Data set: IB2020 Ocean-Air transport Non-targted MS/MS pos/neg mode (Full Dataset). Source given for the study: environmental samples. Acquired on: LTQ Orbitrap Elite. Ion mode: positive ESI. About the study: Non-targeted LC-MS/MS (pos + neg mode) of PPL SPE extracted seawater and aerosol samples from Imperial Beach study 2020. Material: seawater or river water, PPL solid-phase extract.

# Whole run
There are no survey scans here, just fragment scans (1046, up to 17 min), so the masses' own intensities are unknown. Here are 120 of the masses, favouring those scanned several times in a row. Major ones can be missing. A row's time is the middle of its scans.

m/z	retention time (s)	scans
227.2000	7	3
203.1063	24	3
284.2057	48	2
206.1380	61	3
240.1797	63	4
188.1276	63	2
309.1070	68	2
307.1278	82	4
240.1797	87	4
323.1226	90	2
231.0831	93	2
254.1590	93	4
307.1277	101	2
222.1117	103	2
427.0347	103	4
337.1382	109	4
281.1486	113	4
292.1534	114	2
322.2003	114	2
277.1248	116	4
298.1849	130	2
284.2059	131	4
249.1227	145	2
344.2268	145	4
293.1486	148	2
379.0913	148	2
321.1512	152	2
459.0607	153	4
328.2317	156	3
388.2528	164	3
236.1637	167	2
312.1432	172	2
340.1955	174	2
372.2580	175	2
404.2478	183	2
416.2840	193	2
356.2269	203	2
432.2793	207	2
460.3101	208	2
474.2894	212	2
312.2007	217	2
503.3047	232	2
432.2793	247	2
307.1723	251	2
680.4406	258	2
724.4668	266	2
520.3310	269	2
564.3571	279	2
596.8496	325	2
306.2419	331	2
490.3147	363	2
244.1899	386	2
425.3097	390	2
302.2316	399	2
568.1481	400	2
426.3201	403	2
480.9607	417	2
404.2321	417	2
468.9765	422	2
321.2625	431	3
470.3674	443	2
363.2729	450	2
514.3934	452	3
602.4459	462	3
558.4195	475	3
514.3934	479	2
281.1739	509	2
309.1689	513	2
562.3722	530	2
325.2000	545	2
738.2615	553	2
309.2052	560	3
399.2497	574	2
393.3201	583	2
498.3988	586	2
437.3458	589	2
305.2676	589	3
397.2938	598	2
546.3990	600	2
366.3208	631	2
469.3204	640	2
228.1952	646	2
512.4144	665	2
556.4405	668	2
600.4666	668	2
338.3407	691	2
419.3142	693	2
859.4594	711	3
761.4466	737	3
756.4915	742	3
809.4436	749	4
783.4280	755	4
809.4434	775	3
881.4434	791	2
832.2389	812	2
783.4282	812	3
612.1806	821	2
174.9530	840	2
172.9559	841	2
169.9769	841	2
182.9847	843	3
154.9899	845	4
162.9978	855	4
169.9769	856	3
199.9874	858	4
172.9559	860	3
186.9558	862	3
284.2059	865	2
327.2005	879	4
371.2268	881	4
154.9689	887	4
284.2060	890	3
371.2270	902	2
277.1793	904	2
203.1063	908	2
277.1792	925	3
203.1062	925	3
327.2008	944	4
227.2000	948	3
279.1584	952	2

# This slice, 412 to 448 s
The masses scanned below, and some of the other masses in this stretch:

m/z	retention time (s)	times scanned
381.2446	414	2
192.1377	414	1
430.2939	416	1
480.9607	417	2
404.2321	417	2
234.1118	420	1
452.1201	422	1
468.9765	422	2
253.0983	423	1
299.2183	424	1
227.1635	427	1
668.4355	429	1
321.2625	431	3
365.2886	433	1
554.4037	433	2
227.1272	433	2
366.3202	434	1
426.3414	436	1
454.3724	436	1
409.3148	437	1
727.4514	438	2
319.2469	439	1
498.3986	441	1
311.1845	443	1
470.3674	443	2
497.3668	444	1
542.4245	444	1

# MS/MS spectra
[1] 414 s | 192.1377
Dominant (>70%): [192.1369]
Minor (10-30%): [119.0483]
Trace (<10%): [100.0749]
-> Ion formula C12H18NO+; adduct and structure open. Estimated probability 1.00. Likely class: Benzene and substituted derivatives.
Assigned peaks: 192.1369 C12H18NO+ (precursor); 119.0483 C8H7O+ (loss of C4H11N); 100.0749 C5H10NO+ (loss of C7H8)

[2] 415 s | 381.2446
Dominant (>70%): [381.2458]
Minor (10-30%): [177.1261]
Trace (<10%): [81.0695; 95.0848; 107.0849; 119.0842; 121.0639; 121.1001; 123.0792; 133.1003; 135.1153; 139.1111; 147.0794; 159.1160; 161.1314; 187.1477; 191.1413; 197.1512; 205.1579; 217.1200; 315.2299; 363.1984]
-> Fragments with one fitting formula: 161.1314 C12H17+, 159.1160 C12H15+, 139.1111 C9H15O+, 133.1003 C10H13+, 123.0792 C8H11O+, 121.1001 C9H13+, 121.0639 C8H9O+, 119.0842 C9H11+, 107.0849 C8H11+, 95.0848 C7H11+, 81.0695 C6H9+.

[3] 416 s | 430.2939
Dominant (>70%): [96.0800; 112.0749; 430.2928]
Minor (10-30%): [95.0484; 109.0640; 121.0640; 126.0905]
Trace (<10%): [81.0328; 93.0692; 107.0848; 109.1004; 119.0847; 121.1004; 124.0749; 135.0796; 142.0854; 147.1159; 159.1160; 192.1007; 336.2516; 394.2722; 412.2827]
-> Ion formula C26H40NO4+; adduct and structure open. Estimated probability 1.00.
Assigned peaks: 430.2928 C26H40NO4+ (precursor); 412.2827 C26H38NO3+ (loss of H2O); 394.2722 C26H36NO2+ (loss of 2 H2O); 336.2516 C20H34NO3+ (loss of C6H6O); 192.1007 C11H14NO2+; 159.1160 C12H15+; 147.1159 C11H15+; 142.0854 C7H12NO2+; 135.0796 C9H11O+; 126.0905 C7H12NO+; 124.0749 C7H10NO+; 121.1004 C9H13+; 121.0640 C8H9O+; 119.0847 C9H11+; 112.0749 C6H10NO+; 109.1004 C8H13+; 109.0640 C7H9O+; 107.0848 C8H11+; 96.0800 C6H10N+; 95.0484 C6H7O+; 93.0692 C7H9+; 81.0328 C5H5O+

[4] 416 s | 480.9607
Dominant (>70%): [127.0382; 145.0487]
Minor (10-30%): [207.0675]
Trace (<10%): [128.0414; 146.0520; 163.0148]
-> Fragments with one fitting formula: 145.0487 C6H9O4+, 127.0382 C6H7O3+.

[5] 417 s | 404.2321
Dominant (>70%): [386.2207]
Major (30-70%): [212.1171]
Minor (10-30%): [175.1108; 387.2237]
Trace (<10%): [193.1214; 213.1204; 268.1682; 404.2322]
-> Likely formula C25H29N3O2 ([M+H]+, ion C25H30N3O2+). Estimated probability 0.95. Likely class: Benzene and substituted derivatives.
Assigned peaks: 404.2322 C25H30N3O2+ (precursor); 386.2207 C25H28N3O+ (loss of H2O); 268.1682 C18H22NO+; 212.1171 C13H14N3+; 193.1214 C12H17O2+; 175.1108 C12H15O+

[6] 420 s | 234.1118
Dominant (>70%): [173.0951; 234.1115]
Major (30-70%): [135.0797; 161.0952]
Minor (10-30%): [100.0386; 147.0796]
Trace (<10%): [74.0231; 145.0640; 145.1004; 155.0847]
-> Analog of Metaxalone (Cc1cc(C)cc(OCC2CNC(=O)O2)c1); mass difference +12.0000, +C. 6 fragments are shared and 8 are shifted. Likely C13H15NO3, observed as [M+H]+. The link is tentative.
Assigned peaks: 234.1115 C13H16NO3+ (precursor); 173.0951 C12H13O+ (loss of CH3NO2); 161.0952 C11H13O+ (loss of C2H3NO2); 155.0847 C12H11+ (loss of CH5NO3); 147.0796 C10H11O+ (loss of C3H5NO2); 145.1004 C11H13+ (loss of C2H3NO3); 145.0640 C10H9O+ (loss of C3H7NO2); 135.0797 C9H11O+ (loss of C4H5NO2); 100.0386 C4H6NO2+; 74.0231 C2H4NO2+

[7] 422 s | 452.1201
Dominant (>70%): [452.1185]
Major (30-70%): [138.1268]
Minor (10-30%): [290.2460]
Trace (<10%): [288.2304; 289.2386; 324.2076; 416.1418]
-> Neutral losses: HCl to 416.1418. Fragments with one fitting formula: 138.1268 C9H16N+.

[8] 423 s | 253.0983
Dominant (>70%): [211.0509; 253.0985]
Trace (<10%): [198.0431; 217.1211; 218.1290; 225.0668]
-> Tentative composition C14H18ClO2+. Estimated probability 0.53.
Assigned peaks: 253.0985 C14H18ClO2+ (precursor); 225.0668 C12H14ClO2+ (loss of C2H4); 217.1211 C14H17O2+ (loss of HCl); 211.0509 C11H12ClO2+ (loss of C3H6)

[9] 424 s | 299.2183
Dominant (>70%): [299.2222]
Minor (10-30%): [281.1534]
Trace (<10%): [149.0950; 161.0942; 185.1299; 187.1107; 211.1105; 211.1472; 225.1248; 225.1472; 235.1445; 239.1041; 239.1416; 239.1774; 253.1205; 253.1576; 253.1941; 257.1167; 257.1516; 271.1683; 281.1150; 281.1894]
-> No annotation.

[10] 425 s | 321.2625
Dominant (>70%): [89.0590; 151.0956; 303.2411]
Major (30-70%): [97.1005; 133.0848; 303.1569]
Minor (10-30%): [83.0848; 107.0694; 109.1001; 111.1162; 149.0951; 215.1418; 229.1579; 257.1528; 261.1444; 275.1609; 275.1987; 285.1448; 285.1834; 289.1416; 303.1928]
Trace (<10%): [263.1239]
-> Tentatively 2-[2-[2-(2-nonoxyethoxy)ethoxy]ethoxy]ethanol, CCCCCCCCCOCCOCCOCCOCCO or a related isomer (C17H36O5, [M+H]+). Estimated probability 0.51.
Assigned peaks: 151.0956 C6H15O4+; 149.0951 C10H13O+; 111.1162 C8H15+; 109.1001 C8H13+; 107.0694 C4H11O3+; 97.1005 C7H13+; 83.0848 C6H11+

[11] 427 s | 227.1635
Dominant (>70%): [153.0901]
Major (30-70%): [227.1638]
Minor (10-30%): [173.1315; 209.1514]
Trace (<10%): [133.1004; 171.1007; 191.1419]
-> Ion formula C13H23O3+; adduct and structure open. Estimated probability 0.99.
Assigned peaks: 227.1638 C13H23O3+ (precursor); 209.1514 C13H21O2+ (loss of H2O); 191.1419 C13H19O+ (loss of 2 H2O); 173.1315 C13H17+ (loss of 3 H2O); 171.1007 C9H15O3+ (loss of C4H8); 153.0901 C9H13O2+ (loss of C4H10O); 133.1004 C10H13+

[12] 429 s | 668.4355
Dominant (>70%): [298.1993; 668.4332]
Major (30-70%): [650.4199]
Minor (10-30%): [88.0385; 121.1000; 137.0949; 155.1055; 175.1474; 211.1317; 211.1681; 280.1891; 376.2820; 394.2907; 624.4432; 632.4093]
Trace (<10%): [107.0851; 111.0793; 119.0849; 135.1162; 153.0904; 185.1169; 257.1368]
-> Ion formula C36H62NO10+; adduct and structure open. Estimated probability 0.93.
Assigned peaks: 668.4332 C36H62NO10+ (precursor); 650.4199 C36H60NO9+ (loss of H2O); 624.4432 C35H62NO8+ (loss of CO2); 376.2820 C23H38NO3+; 298.1993 C16H28NO4+; 280.1891 C16H26NO3+; 257.1368 C13H21O5+; 211.1681 C13H23O2+; 211.1317 C12H19O3+; 185.1169 C10H17O3+; 175.1474 C13H19+; 155.1055 C9H15O2+; 153.0904 C9H13O2+; 137.0949 C9H13O+; 135.1162 C10H15+; 121.1000 C9H13+; 119.0849 C9H11+; 111.0793 C7H11O+; 107.0851 C8H11+; 88.0385 C3H6NO2+

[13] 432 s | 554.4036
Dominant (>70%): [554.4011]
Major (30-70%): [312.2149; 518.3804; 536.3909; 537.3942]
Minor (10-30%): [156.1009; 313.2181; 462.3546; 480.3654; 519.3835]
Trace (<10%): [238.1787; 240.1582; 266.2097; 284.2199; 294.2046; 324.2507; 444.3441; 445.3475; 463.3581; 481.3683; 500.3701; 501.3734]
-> Likely formula C31H55NO7 ([M+H]+, ion C31H56NO7+). Estimated probability 0.75.
Assigned peaks: 554.4011 C31H56NO7+ (precursor); 536.3909 C31H54NO6+ (loss of H2O); 518.3804 C31H52NO5+ (loss of 2 H2O); 500.3701 C31H50NO4+ (loss of 3 H2O); 480.3654 C28H50NO5+ (loss of C3H6O2); 462.3546 C28H48NO4+ (loss of C3H8O3); 444.3441 C28H46NO3+; 324.2507 C19H34NO3+; 312.2149 C17H30NO4+; 294.2046 C17H28NO3+; 284.2199 C16H30NO3+; 266.2097 C16H28NO2+; 240.1582 C13H22NO3+; 238.1787 C14H24NO2+; 156.1009 C8H14NO2+

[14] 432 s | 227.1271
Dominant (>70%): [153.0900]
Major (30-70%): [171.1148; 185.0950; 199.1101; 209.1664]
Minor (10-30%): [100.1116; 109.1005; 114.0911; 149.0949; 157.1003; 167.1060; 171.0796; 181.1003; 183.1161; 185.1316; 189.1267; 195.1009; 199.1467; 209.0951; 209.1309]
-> Ion formula C12H19O4+; adduct and structure open. This scan alone may not settle the call.

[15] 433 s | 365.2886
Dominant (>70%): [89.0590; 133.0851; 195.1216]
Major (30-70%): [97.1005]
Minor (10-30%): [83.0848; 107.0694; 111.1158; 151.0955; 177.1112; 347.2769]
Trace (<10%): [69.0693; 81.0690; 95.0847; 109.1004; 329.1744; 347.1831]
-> Likely formula C19H40O6 ([M+H]+, ion C19H41O6+). Estimated probability 0.98.
Assigned peaks: 347.2769 C19H39O5+ (loss of H2O); 195.1216 C8H19O5+; 177.1112 C8H17O4+; 151.0955 C6H15O4+; 133.0851 C6H13O3+; 111.1158 C8H15+; 109.1004 C8H13+; 107.0694 C4H11O3+; 97.1005 C7H13+; 95.0847 C7H11+; 89.0590 C4H9O2+; 83.0848 C6H11+; 81.0690 C6H9+; 69.0693 C5H9+
Ranked candidates for C19H40O6 [M+H]+: CCCCCCCCCC(O)COCCOCCOCCOCCO (0.16); OCCCCCCCCCCCOCCOCCOCCOCCO (in silico) (0.04); something else (0.80)

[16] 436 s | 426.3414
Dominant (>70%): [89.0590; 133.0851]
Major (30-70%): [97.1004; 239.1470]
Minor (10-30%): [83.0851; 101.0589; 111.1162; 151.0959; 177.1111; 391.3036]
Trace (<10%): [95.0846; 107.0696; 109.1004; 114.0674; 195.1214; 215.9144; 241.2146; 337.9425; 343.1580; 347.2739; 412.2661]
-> Likely formula C21H44O7 ([M+NH4]+, ion C21H48NO7+). Estimated probability 0.97. Likely class: Organooxygen compounds.
Assigned peaks: 391.3036 C21H43O6+ (loss of H2O + NH3); 239.1470 C10H23O6+; 195.1214 C8H19O5+; 177.1111 C8H17O4+; 151.0959 C6H15O4+; 133.0851 C6H13O3+; 111.1162 C8H15+; 109.1004 C8H13+; 107.0696 C4H11O3+; 101.0589 C5H9O2+; 97.1004 C7H13+; 95.0846 C7H11+; 89.0590 C4H9O2+; 83.0851 C6H11+
Ranked candidates for C21H44O7 [M+NH4]+: CCCCCCCCCC(O)COCCOCCOCCOCCOCCO (0.14); OCCCCCCCCCCCOCCOCCOCCOCCOCCO (in silico) (0.09); something else (0.77)

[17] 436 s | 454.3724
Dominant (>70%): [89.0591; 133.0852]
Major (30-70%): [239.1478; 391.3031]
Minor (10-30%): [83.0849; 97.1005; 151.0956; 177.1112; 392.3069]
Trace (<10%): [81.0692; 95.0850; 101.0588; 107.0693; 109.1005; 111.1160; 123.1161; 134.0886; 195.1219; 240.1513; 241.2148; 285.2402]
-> Tentatively CCCCCCCCCCCOCCOCCOCCOCCOCCOCCO or a related isomer (C23H48O7, [M+NH4]+). Estimated probability 0.52.
Assigned peaks: 391.3031 C21H43O6+; 241.2148 C15H29O2+; 239.1478 C10H23O6+; 195.1219 C8H19O5+; 177.1112 C8H17O4+; 151.0956 C6H15O4+; 133.0852 C6H13O3+; 123.1161 C9H15+; 111.1160 C8H15+; 109.1005 C8H13+; 107.0693 C4H11O3+; 101.0588 C5H9O2+; 97.1005 C7H13+; 95.0850 C7H11+; 89.0591 C4H9O2+; 83.0849 C6H11+; 81.0692 C6H9+

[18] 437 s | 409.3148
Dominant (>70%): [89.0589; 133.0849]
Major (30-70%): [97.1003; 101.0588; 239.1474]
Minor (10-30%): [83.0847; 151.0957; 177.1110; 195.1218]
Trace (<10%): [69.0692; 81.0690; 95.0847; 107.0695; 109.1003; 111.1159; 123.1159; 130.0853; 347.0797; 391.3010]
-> Elutes with scan 16, and together they fit one molecule, C21H44O7, as [M+NH4]+ there and [M+H]+ here. The ion is then C21H45O7+.
Assigned peaks: 239.1474 C10H23O6+; 195.1218 C8H19O5+; 177.1110 C8H17O4+; 151.0957 C6H15O4+; 133.0849 C6H13O3+; 123.1159 C9H15+; 111.1159 C8H15+; 109.1003 C8H13+; 107.0695 C4H11O3+; 101.0588 C5H9O2+; 97.1003 C7H13+; 95.0847 C7H11+; 89.0589 C4H9O2+; 83.0847 C6H11+; 81.0690 C6H9+; 69.0692 C5H9+
Ranked candidates for C21H44O7 [M+H]+: CCCCCCCCCC(O)COCCOCCOCCOCCOCCO (0.09); OCCCCCCCCCCCOCCOCCOCCOCCOCCO (in silico) (0.05); something else (0.86)

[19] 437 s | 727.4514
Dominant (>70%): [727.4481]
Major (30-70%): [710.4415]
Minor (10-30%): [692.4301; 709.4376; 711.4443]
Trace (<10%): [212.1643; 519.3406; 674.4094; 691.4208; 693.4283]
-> Tentative composition C41H63N2O9+. This scan alone may not settle the call.

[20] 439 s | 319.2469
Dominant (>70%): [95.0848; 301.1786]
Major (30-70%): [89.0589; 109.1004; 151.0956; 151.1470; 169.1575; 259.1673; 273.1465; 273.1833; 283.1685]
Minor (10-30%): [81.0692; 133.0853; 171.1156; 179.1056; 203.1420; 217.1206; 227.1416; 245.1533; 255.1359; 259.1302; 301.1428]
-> Likely formula C17H34O5 ([M+H]+, ion C17H35O5+).

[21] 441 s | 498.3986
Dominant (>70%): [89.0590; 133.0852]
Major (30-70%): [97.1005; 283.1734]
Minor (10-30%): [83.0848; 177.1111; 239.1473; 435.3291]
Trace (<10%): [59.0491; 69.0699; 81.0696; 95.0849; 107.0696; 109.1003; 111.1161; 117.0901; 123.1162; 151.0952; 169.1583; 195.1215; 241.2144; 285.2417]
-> Tentative composition C25H56NO8+. Estimated probability 0.67.
Assigned peaks: 435.3291 C23H47O7+; 283.1734 C12H27O7+; 241.2144 C15H29O2+; 239.1473 C10H23O6+; 195.1215 C8H19O5+; 177.1111 C8H17O4+; 169.1583 C11H21O+; 151.0952 C6H15O4+; 133.0852 C6H13O3+; 123.1162 C9H15+; 117.0901 C6H13O2+; 111.1161 C8H15+; 109.1003 C8H13+; 107.0696 C4H11O3+; 97.1005 C7H13+; 95.0849 C7H11+; 89.0590 C4H9O2+; 83.0848 C6H11+; 81.0696 C6H9+; 69.0699 C5H9+; 59.0491 C3H7O+
Ranked candidates for C25H52O8 [M+NH4]+: OCCCCCCCCCCCCCOCCOCCOCCOCCOCCOCCO (in silico) (0.09); CCCCCCCCCCCC(O)COCCOCCOCCOCCOCCOCCO (in silico) (0.03); something else (0.88)

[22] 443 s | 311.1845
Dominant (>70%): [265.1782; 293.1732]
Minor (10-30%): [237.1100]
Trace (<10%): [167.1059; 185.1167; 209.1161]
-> Tentative composition C17H27O5+. Estimated probability 0.69.
Assigned peaks: 293.1732 C17H25O4+ (loss of H2O); 265.1782 C16H25O3+ (loss of CH2O2); 237.1100 C13H17O4+ (loss of C4H10O); 209.1161 C12H17O3+; 185.1167 C10H17O3+; 167.1059 C10H15O2+

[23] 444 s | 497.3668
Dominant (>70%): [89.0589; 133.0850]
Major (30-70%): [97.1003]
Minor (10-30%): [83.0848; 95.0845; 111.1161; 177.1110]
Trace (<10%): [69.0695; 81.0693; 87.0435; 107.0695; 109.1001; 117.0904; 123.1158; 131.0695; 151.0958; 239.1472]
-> Ion formula C25H53O9+; adduct and structure open. Estimated probability 0.99. Likely class: Organooxygen compounds.
Assigned peaks: 239.1472 C10H23O6+; 177.1110 C8H17O4+; 151.0958 C6H15O4+; 133.0850 C6H13O3+; 131.0695 C6H11O3+; 123.1158 C9H15+; 117.0904 C6H13O2+; 111.1161 C8H15+; 109.1001 C8H13+; 107.0695 C4H11O3+; 97.1003 C7H13+; 95.0845 C7H11+; 89.0589 C4H9O2+; 87.0435 C4H7O2+; 83.0848 C6H11+; 81.0693 C6H9+; 69.0695 C5H9+

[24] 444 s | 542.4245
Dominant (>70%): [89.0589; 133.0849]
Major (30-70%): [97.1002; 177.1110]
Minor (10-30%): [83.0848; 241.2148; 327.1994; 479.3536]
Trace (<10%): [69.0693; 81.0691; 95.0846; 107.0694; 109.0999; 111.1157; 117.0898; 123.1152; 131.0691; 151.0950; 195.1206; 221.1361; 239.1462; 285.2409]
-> Likely formula C27H56O9 ([M+NH4]+, ion C27H60NO9+). Estimated probability 0.95.
Assigned peaks: 479.3536 C25H51O8+; 327.1994 C14H31O8+; 285.2409 C17H33O3+; 241.2148 C15H29O2+; 221.1361 C10H21O5+; 195.1206 C8H19O5+; 177.1110 C8H17O4+; 151.0950 C6H15O4+; 133.0849 C6H13O3+; 131.0691 C6H11O3+; 123.1152 C9H15+; 117.0898 C6H13O2+; 111.1157 C8H15+; 109.0999 C8H13+; 107.0694 C4H11O3+; 97.1002 C7H13+; 95.0846 C7H11+; 89.0589 C4H9O2+; 83.0848 C6H11+; 81.0691 C6H9+; 69.0693 C5H9+

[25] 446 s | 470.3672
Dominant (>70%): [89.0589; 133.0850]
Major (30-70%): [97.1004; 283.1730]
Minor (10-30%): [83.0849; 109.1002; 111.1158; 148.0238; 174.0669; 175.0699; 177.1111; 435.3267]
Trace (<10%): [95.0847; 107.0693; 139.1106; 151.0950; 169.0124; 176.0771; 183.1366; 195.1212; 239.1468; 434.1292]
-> Likely formula C23H48O8 ([M+NH4]+, ion C23H52NO8+). Estimated probability 0.94.
Assigned peaks: 283.1730 C12H27O7+; 239.1468 C10H23O6+; 195.1212 C8H19O5+; 183.1366 C11H19O2+; 177.1111 C8H17O4+; 151.0950 C6H15O4+; 139.1106 C9H15O+; 133.0850 C6H13O3+; 111.1158 C8H15+; 109.1002 C8H13+; 107.0693 C4H11O3+; 97.1004 C7H13+; 95.0847 C7H11+; 89.0589 C4H9O2+; 83.0849 C6H11+
Ranked candidates for C23H48O8 [M+NH4]+: CCCCCCCCCC(O)COCCOCCOCCOCCOCCOCCO (0.26); OCCCCCCCCCCCOCCOCCOCCOCCOCCOCCO (in silico) (0.09); something else (0.65)

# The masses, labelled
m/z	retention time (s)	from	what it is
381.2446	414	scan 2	unlabelled
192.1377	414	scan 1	C12H18NO+
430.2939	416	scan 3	C26H40NO4+
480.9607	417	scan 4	unlabelled
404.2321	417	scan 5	probably C25H29N3O2 [M+H]+
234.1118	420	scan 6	probably C13H15NO3 [M+H]+
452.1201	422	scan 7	unlabelled
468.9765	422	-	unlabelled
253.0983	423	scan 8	tentatively C14H18ClO2+
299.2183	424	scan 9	unlabelled
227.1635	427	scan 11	C13H23O3+
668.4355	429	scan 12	C36H62NO10+
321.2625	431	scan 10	tentatively 2-[2-[2-(2-nonoxyethoxy)ethoxy]ethoxy]ethanol or an isomer, C17H36O5 [M+H]+, usually a lab contaminant
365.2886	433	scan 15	probably C19H40O6 [M+H]+, in a PEG-type series, so probably a contaminant
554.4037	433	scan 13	probably C31H55NO7 [M+H]+
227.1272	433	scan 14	probably C12H19O4+
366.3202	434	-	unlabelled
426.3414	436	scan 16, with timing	probably [M+NH4]+ of the molecule that gives 409.3148 (C21H44O7), in a PEG-type series, so probably a contaminant
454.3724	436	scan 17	tentatively CCCCCCCCCCCOCCOCCOCCOCCOCCOCCO or an isomer, C23H48O7 [M+NH4]+, usually a lab contaminant
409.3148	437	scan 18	probably C21H44O7 [M+H]+, in a PEG-type series, so probably a contaminant
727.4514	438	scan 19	tentatively C41H63N2O9+
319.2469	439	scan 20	probably C17H34O5 [M+H]+
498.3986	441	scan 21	tentatively C25H56NO8+
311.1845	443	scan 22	tentatively C17H27O5+
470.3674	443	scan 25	probably C23H48O8 [M+NH4]+, in a PEG-type series, so probably a contaminant
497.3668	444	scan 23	C25H53O9+, in a PEG-type series, so probably a contaminant
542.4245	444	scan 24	probably C27H56O9 [M+NH4]+

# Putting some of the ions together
- At 437 s, 2 masses probably come from one molecule, C21H44O7, in a PEG-type series, so probably a contaminant: 409.3148 [M+H]+ and 426.3414 [M+NH4]+.